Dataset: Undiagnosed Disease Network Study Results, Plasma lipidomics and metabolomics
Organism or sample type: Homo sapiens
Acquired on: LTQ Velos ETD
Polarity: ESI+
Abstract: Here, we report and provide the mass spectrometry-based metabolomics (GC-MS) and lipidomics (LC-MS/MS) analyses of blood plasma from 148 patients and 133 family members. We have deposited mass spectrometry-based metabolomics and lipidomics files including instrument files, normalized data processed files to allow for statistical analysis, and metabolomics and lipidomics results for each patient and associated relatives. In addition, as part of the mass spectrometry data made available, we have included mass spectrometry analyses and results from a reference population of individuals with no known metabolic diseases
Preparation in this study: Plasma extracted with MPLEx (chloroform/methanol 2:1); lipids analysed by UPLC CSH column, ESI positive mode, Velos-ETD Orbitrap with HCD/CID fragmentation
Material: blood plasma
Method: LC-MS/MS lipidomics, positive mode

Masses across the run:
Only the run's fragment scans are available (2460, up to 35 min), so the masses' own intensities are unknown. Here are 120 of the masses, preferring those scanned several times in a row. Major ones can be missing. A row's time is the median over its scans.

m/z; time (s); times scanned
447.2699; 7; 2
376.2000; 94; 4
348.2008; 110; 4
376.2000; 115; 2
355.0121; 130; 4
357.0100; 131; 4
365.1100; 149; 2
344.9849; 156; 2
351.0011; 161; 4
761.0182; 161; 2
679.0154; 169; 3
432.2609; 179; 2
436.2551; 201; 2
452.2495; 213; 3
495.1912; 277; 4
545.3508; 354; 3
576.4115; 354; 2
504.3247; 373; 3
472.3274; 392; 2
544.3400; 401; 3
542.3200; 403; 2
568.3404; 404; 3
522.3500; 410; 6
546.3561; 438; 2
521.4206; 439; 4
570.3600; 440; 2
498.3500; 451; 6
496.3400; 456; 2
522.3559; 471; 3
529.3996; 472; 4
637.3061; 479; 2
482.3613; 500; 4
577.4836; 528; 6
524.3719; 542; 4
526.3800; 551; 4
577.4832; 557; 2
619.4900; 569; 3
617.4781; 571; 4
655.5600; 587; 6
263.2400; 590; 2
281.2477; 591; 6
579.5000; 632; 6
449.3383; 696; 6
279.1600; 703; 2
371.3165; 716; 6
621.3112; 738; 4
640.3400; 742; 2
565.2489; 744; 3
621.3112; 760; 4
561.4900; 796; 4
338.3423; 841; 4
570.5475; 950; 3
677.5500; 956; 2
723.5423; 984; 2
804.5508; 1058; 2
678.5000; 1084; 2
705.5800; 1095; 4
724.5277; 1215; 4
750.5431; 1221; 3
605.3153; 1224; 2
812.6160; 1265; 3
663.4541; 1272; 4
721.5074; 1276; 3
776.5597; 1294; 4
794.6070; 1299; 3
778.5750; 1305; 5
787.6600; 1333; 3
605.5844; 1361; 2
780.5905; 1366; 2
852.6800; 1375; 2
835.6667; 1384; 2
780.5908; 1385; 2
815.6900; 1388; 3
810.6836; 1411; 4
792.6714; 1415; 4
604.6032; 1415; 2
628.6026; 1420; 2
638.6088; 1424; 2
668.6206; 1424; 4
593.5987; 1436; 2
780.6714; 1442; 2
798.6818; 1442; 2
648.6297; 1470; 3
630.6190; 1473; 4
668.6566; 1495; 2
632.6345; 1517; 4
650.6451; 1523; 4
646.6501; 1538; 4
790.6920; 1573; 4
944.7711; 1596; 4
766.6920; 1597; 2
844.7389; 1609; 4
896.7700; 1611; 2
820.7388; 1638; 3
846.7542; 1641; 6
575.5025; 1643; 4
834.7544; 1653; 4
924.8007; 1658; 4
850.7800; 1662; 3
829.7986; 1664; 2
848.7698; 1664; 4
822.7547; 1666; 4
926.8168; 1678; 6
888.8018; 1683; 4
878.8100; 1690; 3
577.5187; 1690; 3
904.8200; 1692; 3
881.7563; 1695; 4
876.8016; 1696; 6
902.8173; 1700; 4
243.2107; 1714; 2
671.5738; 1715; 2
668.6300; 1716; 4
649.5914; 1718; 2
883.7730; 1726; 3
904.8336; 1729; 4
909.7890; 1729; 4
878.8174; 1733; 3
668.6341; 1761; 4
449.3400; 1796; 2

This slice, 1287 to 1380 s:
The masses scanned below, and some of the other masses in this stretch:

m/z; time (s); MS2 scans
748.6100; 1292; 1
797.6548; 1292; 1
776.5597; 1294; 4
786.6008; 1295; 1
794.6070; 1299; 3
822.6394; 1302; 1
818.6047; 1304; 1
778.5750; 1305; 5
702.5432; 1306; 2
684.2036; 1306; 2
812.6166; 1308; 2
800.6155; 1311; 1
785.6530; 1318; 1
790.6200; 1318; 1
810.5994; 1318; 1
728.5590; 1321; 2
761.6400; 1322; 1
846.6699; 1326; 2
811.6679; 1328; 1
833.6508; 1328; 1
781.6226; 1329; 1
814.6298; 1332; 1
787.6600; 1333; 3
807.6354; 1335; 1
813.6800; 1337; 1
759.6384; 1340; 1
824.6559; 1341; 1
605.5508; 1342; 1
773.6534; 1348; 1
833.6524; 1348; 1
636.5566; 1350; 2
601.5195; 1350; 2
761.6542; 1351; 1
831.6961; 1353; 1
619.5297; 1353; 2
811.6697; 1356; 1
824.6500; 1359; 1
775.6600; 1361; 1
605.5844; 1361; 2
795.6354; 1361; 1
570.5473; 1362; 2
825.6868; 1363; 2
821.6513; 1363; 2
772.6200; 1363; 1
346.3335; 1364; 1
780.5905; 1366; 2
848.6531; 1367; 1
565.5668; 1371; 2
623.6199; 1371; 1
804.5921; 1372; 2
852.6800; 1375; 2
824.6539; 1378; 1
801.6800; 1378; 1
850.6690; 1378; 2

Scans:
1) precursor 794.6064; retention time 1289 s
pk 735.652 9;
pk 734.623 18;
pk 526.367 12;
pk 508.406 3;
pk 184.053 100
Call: Probably PC 38:3, C46H86NO8P, as [M+H-H2O]+. Estimated probability 0.72.
Peaks:
  526.367 C29H53NO5P+

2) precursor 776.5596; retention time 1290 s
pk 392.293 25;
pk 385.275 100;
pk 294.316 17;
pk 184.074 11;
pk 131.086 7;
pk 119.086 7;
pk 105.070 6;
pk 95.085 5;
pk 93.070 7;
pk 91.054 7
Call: The ion is C45H79NO7P+. Estimated probability 1.00. Class: Glycerophospholipids.
Peaks:
  91.054 C7H7+
  93.070 C7H9+
  95.085 C7H11+
  105.070 C8H9+
  119.086 C9H11+
  131.086 C10H11+
  184.074 C5H15NO4P+
  294.316 C20H40N+
  385.275 C25H37O3+

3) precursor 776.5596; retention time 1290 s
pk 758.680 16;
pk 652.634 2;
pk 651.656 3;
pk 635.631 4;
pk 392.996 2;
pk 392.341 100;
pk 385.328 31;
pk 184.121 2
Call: The ion is C45H79NO7P+. Estimated probability 0.98. Class: Glycerophospholipids. This scan alone may not settle the call.

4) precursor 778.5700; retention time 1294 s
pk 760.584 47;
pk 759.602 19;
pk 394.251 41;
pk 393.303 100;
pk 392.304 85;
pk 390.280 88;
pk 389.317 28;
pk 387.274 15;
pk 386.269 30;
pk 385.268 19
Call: Tentative composition C45H81NO7P+. This scan alone may not settle the call. Estimated probability 0.79.
Peaks:
  389.317 C22H46O3P+
  390.280 C27H36NO+
  394.251 C22H37NO3P+

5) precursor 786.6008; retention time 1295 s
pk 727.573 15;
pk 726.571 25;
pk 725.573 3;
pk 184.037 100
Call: The ion is C44H85NO8P+. Estimated probability 0.91. Class: Glycerophospholipids. This scan alone may not settle the call.
Peaks:
  184.037 C4H11NO5P+

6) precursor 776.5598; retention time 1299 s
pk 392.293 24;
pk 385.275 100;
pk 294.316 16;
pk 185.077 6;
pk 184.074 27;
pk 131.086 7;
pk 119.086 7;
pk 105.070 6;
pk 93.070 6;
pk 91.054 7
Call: The ion is C45H79NO7P+. Estimated probability 1.00. Class: Glycerophospholipids.
Peaks:
  91.054 C7H7+
  93.070 C7H9+
  105.070 C8H9+
  119.086 C9H11+
  131.086 C10H11+
  184.074 C5H15NO4P+
  294.316 C20H40N+
  385.275 C25H37O3+

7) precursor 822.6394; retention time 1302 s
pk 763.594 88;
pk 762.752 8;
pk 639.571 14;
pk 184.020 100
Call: Tentative composition C48H89NO7P+. This scan alone may not settle the call.

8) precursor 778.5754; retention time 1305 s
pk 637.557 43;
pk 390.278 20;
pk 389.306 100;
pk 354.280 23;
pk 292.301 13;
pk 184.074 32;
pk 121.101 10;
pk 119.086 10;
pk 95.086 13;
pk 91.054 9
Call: The ion is C45H81NO7P+. Estimated probability 1.00. Class: Glycerophospholipids.
Peaks:
  91.054 C7H7+
  95.086 C7H11+
  119.086 C9H11+
  121.101 C9H13+
  184.074 C5H15NO4P+
  292.301 C20H38N+
  354.280 C24H36NO+
  389.306 C25H41O3+
  637.557 C43H73O3+

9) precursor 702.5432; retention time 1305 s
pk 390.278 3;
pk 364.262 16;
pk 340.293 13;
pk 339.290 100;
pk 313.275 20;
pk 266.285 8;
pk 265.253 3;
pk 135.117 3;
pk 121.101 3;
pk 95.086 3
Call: Likely formula C39H76NO7P ([M+H]+, ion C39H77NO7P+). Estimated probability 0.98. Class: Glycerophospholipids.
Peaks:
  266.285 C18H36N+
  313.275 C19H37O3+
  339.290 C21H39O3+

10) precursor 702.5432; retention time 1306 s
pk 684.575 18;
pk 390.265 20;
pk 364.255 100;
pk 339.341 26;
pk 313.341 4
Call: Tentative composition C39H77NO7P+. Estimated probability 0.80. Class: Glycerophospholipids.

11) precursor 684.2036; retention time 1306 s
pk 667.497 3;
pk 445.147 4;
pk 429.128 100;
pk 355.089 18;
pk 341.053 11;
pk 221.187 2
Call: Reads as siloxane background ion. This scan alone may not settle the call. Estimated probability 0.93.

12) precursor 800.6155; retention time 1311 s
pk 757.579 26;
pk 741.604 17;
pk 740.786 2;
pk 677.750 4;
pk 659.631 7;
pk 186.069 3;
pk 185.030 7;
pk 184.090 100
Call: Tentative composition C45H87NO8P+. This scan alone may not settle the call. Much of the strong signal is not assigned to this ion.

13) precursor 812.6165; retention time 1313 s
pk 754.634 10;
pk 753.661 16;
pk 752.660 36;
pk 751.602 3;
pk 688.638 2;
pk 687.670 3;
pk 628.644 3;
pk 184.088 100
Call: Tentative composition C46H87NO8P+. This scan alone may not settle the call. Estimated probability 0.68.
Peaks:
  184.088 C13H12O+•

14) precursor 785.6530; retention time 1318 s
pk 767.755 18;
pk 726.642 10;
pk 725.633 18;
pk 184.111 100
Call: Probably SM 40:2;O2, C45H89N2O6P, as [M+H]+. This scan alone may not settle the call. Estimated probability 0.71.
Peaks:
  184.111 C6H19NO3P+
  725.633 C43H86N2O4P+

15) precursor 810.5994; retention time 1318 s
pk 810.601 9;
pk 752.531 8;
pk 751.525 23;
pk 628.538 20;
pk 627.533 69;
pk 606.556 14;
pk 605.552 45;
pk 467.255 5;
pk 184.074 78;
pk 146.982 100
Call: The ion is C44H86NNaO8P+. This scan alone may not settle the call. Estimated probability 0.91.
Peaks:
  146.982 C2H5NaO4P+
  467.255 C23H41NaO6P+
  751.525 C41H77NaO8P+
  810.601 C44H86NNaO8P+ (precursor)

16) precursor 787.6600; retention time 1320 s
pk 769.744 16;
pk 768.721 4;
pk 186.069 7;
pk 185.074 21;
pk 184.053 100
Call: Probably SM 40:2;O2, C45H89N2O6P, as [M+H]+. What was isolated is the M+2 isotope of that ion. Estimated probability 0.78.

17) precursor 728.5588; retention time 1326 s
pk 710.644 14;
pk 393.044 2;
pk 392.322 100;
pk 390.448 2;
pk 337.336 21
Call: The ion is C41H79NO7P+. Estimated probability 0.94. Class: Glycerophospholipids. This scan alone may not settle the call.

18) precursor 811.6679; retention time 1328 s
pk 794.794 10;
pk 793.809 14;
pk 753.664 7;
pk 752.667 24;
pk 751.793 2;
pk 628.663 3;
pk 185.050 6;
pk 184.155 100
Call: Tentative composition C47H92N2O6P+. This scan alone may not settle the call. Much of the strong signal is not assigned to this ion.

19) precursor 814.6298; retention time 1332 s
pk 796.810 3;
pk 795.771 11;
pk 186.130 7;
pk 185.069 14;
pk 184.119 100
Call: Tentative composition C46H89NO8P+. This scan alone may not settle the call. Much of the strong signal is not assigned to this ion.

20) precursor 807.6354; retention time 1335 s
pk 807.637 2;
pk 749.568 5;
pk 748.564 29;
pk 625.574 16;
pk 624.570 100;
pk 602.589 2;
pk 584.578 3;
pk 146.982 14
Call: A weak lead: SM 40:2;O2, C45H89N2O6P, [M+Na]+. Estimated probability 0.50.
Peaks:
  146.982 C2H5NaO4P+
  748.564 C42H80NNaO6P+
  807.637 C45H89N2NaO6P+ (precursor)

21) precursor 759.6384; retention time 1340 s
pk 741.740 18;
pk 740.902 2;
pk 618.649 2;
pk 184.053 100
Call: Probably PE-Cer 41:1;O2, C43H87N2O6P, as [M+H]+. Estimated probability 0.72.

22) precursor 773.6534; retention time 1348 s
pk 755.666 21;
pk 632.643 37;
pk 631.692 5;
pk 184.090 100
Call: Probably PE-Cer 42:1;O2, C44H89N2O6P, as [M+H]+. Estimated probability 0.81.

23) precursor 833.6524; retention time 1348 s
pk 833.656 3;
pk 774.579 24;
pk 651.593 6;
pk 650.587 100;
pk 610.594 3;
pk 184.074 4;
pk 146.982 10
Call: Likely formula C47H91N2O6P ([M+Na]+, ion C47H91N2NaO6P+). Estimated probability 1.00. Class: Sphingolipids.
Peaks:
  146.982 C2H5NaO4P+
  774.579 C44H82NNaO6P+
  833.656 C47H91N2NaO6P+ (precursor)

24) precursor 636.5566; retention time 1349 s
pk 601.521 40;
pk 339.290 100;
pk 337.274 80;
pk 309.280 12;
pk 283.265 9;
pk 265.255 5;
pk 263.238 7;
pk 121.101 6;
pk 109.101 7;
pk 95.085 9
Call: Fragments are those of a diacylglycerol. Mass fits DG 18:1_18:2, C39H70O5, as [M+NH4]+. Chain lengths come from the fragments; sn-positions and double-bond positions are open.
Peaks:
  95.085 C7H11+
  109.101 C8H13+
  121.101 C9H13+
  263.238 C18H31O+
  283.265 C18H35O2+
  309.280 C20H37O2+
  337.274 C21H37O3+
  339.290 C21H39O3+
  601.521 C39H69O4+

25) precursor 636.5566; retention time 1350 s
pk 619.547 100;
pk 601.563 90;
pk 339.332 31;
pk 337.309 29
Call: Reads as inorganic or metal-containing ion. Estimated probability 0.80.

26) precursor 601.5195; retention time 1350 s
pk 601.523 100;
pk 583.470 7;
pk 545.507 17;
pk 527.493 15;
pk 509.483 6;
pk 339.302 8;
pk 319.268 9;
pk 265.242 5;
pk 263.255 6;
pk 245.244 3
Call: Elutes with scan 24, and the two masses fit one molecule, C39H70O5, as [M+NH4]+ there and [M+H-H2O]+ here. The ion is then C39H69O4+.

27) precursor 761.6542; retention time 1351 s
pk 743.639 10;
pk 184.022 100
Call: Tentative composition C43H90N2O6P+. This scan alone may not settle the call.

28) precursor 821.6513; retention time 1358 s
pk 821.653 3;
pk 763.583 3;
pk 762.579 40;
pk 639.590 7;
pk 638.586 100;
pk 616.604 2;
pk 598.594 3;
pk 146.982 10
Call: Likely formula C46H91N2O6P ([M+Na]+, ion C46H91N2NaO6P+). Estimated probability 0.99.
Peaks:
  146.982 C2H5NaO4P+
  762.579 C43H82NNaO6P+
  821.653 C46H91N2NaO6P+ (precursor)

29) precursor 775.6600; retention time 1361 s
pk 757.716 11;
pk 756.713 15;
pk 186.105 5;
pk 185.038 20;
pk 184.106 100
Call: Tentative composition C44H90N2O6P+. What was isolated is the M+2 isotope of that ion.

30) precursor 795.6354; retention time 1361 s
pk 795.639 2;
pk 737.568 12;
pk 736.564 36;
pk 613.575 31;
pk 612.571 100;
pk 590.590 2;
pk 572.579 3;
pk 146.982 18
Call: Likely formula C44H89N2O6P ([M+Na]+, ion C44H89N2NaO6P+). Estimated probability 0.78. Class: Sphingolipids.
Peaks:
  146.982 C2H5NaO4P+
  736.564 C41H80NNaO6P+
  795.639 C44H89N2NaO6P+ (precursor)

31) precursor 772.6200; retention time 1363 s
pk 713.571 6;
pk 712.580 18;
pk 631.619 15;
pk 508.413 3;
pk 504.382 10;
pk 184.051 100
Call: Tentative composition C44H87NO7P+.

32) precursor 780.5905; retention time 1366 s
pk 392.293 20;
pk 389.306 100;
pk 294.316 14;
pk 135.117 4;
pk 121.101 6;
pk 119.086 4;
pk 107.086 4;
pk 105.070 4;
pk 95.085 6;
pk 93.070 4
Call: The ion is C45H83NO7P+. Estimated probability 1.00. Class: Glycerophospholipids.
Peaks:
  93.070 C7H9+
  95.085 C7H11+
  107.086 C8H11+
  119.086 C9H11+
  121.101 C9H13+
  294.316 C20H40N+
  389.306 C25H41O3+

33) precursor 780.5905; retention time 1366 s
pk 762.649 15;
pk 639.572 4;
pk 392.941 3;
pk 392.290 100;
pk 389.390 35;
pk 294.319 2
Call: The ion is C45H83NO7P+. This scan alone may not settle the call.

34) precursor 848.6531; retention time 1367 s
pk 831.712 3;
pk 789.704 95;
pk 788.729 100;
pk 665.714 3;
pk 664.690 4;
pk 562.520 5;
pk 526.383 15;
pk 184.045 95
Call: Tentative composition C50H91NO7P+. This scan alone may not settle the call. Much of the strong signal is not assigned to this ion.

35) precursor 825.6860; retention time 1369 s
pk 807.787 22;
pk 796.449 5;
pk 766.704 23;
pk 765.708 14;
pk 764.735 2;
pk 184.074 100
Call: Tentative composition C48H94N2O6P+. This scan alone may not settle the call. Estimated probability 0.79.
Peaks:
  184.074 C5H15NO4P+

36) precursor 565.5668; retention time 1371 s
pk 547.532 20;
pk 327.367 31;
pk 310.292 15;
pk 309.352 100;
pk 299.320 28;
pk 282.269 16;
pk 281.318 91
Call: The ion is C36H73N2O2+. This scan alone may not settle the call.

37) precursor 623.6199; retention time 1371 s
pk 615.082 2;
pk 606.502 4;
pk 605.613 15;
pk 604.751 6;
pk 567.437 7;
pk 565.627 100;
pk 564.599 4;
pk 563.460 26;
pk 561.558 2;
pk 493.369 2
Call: Reads as inorganic or metal-containing ion. Estimated probability 0.80.

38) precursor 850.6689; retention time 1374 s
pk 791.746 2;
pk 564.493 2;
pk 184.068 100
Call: The ion is C50H93NO7P+. Much of the strong signal is not assigned to this ion.

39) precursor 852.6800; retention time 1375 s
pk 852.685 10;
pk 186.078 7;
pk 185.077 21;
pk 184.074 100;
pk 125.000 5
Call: ether phosphatidylcholine; PC O-42:4; C50H94NO7P; [M+H]+.
Peaks:
  125.000 C2H6O4P+
  184.074 C5H15NO4P+
  852.685 C50H95NO7P+ (precursor)

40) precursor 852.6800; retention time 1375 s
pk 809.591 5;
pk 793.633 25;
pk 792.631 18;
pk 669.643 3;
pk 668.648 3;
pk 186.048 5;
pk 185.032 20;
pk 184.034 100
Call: Tentative composition C50H95NO7P+. This scan alone may not settle the call.

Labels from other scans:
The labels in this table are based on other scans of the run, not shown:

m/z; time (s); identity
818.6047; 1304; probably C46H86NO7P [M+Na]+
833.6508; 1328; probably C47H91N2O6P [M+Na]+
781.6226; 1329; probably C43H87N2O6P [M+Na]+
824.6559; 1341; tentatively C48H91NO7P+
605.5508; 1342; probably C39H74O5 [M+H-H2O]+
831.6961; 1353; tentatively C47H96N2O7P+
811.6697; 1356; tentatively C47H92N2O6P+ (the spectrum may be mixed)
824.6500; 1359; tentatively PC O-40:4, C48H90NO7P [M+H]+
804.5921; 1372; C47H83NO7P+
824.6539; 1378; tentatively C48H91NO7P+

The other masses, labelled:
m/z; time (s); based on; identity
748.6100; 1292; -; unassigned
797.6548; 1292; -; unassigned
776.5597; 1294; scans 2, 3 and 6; C45H79NO7P+
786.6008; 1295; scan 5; probably C44H85NO8P+
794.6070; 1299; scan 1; likely PC 38:3, C46H86NO8P [M+H-H2O]+
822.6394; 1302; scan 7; tentatively C48H89NO7P+
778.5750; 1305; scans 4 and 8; tentatively C45H81NO7P+
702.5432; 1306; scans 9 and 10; probably C39H76NO7P [M+H]+
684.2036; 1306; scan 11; probably a siloxane background ion
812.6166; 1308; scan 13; tentatively C46H87NO8P+
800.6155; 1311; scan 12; tentatively C45H87NO8P+ (the spectrum may be mixed)
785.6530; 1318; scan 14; likely SM 40:2;O2, C45H89N2O6P [M+H]+
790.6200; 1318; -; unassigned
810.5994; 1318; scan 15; probably C44H86NNaO8P+
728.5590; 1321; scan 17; probably C41H79NO7P+
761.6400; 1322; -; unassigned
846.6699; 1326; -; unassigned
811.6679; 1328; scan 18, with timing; probably [M+H]+ of the molecule that gives 833.6508 (C47H91N2O6P)
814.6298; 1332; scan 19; tentatively C46H89NO8P+ (the spectrum may be mixed)
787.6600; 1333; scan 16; perhaps an isotope peak of C45H90N2O6P+
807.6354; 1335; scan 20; tentatively SM 40:2;O2, C45H89N2O6P [M+Na]+
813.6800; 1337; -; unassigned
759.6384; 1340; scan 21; likely PE-Cer 41:1;O2, C43H87N2O6P [M+H]+
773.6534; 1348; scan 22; likely PE-Cer 42:1;O2, C44H89N2O6P [M+H]+
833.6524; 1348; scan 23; probably C47H91N2O6P [M+Na]+
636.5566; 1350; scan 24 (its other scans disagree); DG 18:1_18:2, C39H70O5 [M+NH4]+
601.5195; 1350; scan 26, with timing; probably [M+H-H2O]+ of the molecule that gives 636.5566 (DG 18:1_18:2)
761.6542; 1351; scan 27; tentatively C43H90N2O6P+
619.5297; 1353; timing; probably [M+H]+ of the molecule that gives 636.5566 (DG 18:1_18:2)
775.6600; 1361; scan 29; perhaps an isotope peak of C44H90N2O6P+
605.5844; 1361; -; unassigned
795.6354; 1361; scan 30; probably C44H89N2O6P [M+Na]+
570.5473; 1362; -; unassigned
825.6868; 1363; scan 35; tentatively C48H94N2O6P+
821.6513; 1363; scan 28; probably C46H91N2O6P [M+Na]+
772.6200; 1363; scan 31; tentatively C44H87NO7P+
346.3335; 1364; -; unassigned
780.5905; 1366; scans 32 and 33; C45H83NO7P+
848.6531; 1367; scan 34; tentatively C50H91NO7P+ (the spectrum may be mixed)
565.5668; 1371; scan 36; probably C36H73N2O2+
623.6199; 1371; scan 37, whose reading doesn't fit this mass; unassigned
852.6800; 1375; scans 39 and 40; PC O-42:4, C50H94NO7P [M+H]+
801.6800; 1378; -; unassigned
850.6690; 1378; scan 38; probably C50H93NO7P+ (the spectrum may be mixed)

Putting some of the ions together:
- At 1328 s, 2 masses probably come from one molecule, C47H91N2O6P: 833.6508 [M+Na]+ and 811.6679 [M+H]+.
- At 1350 s, 3 masses probably come from one molecule, DG 18:1_18:2 (C39H70O5): 636.5566 [M+NH4]+, 619.5297 [M+H]+ and 601.5195 [M+H-H2O]+.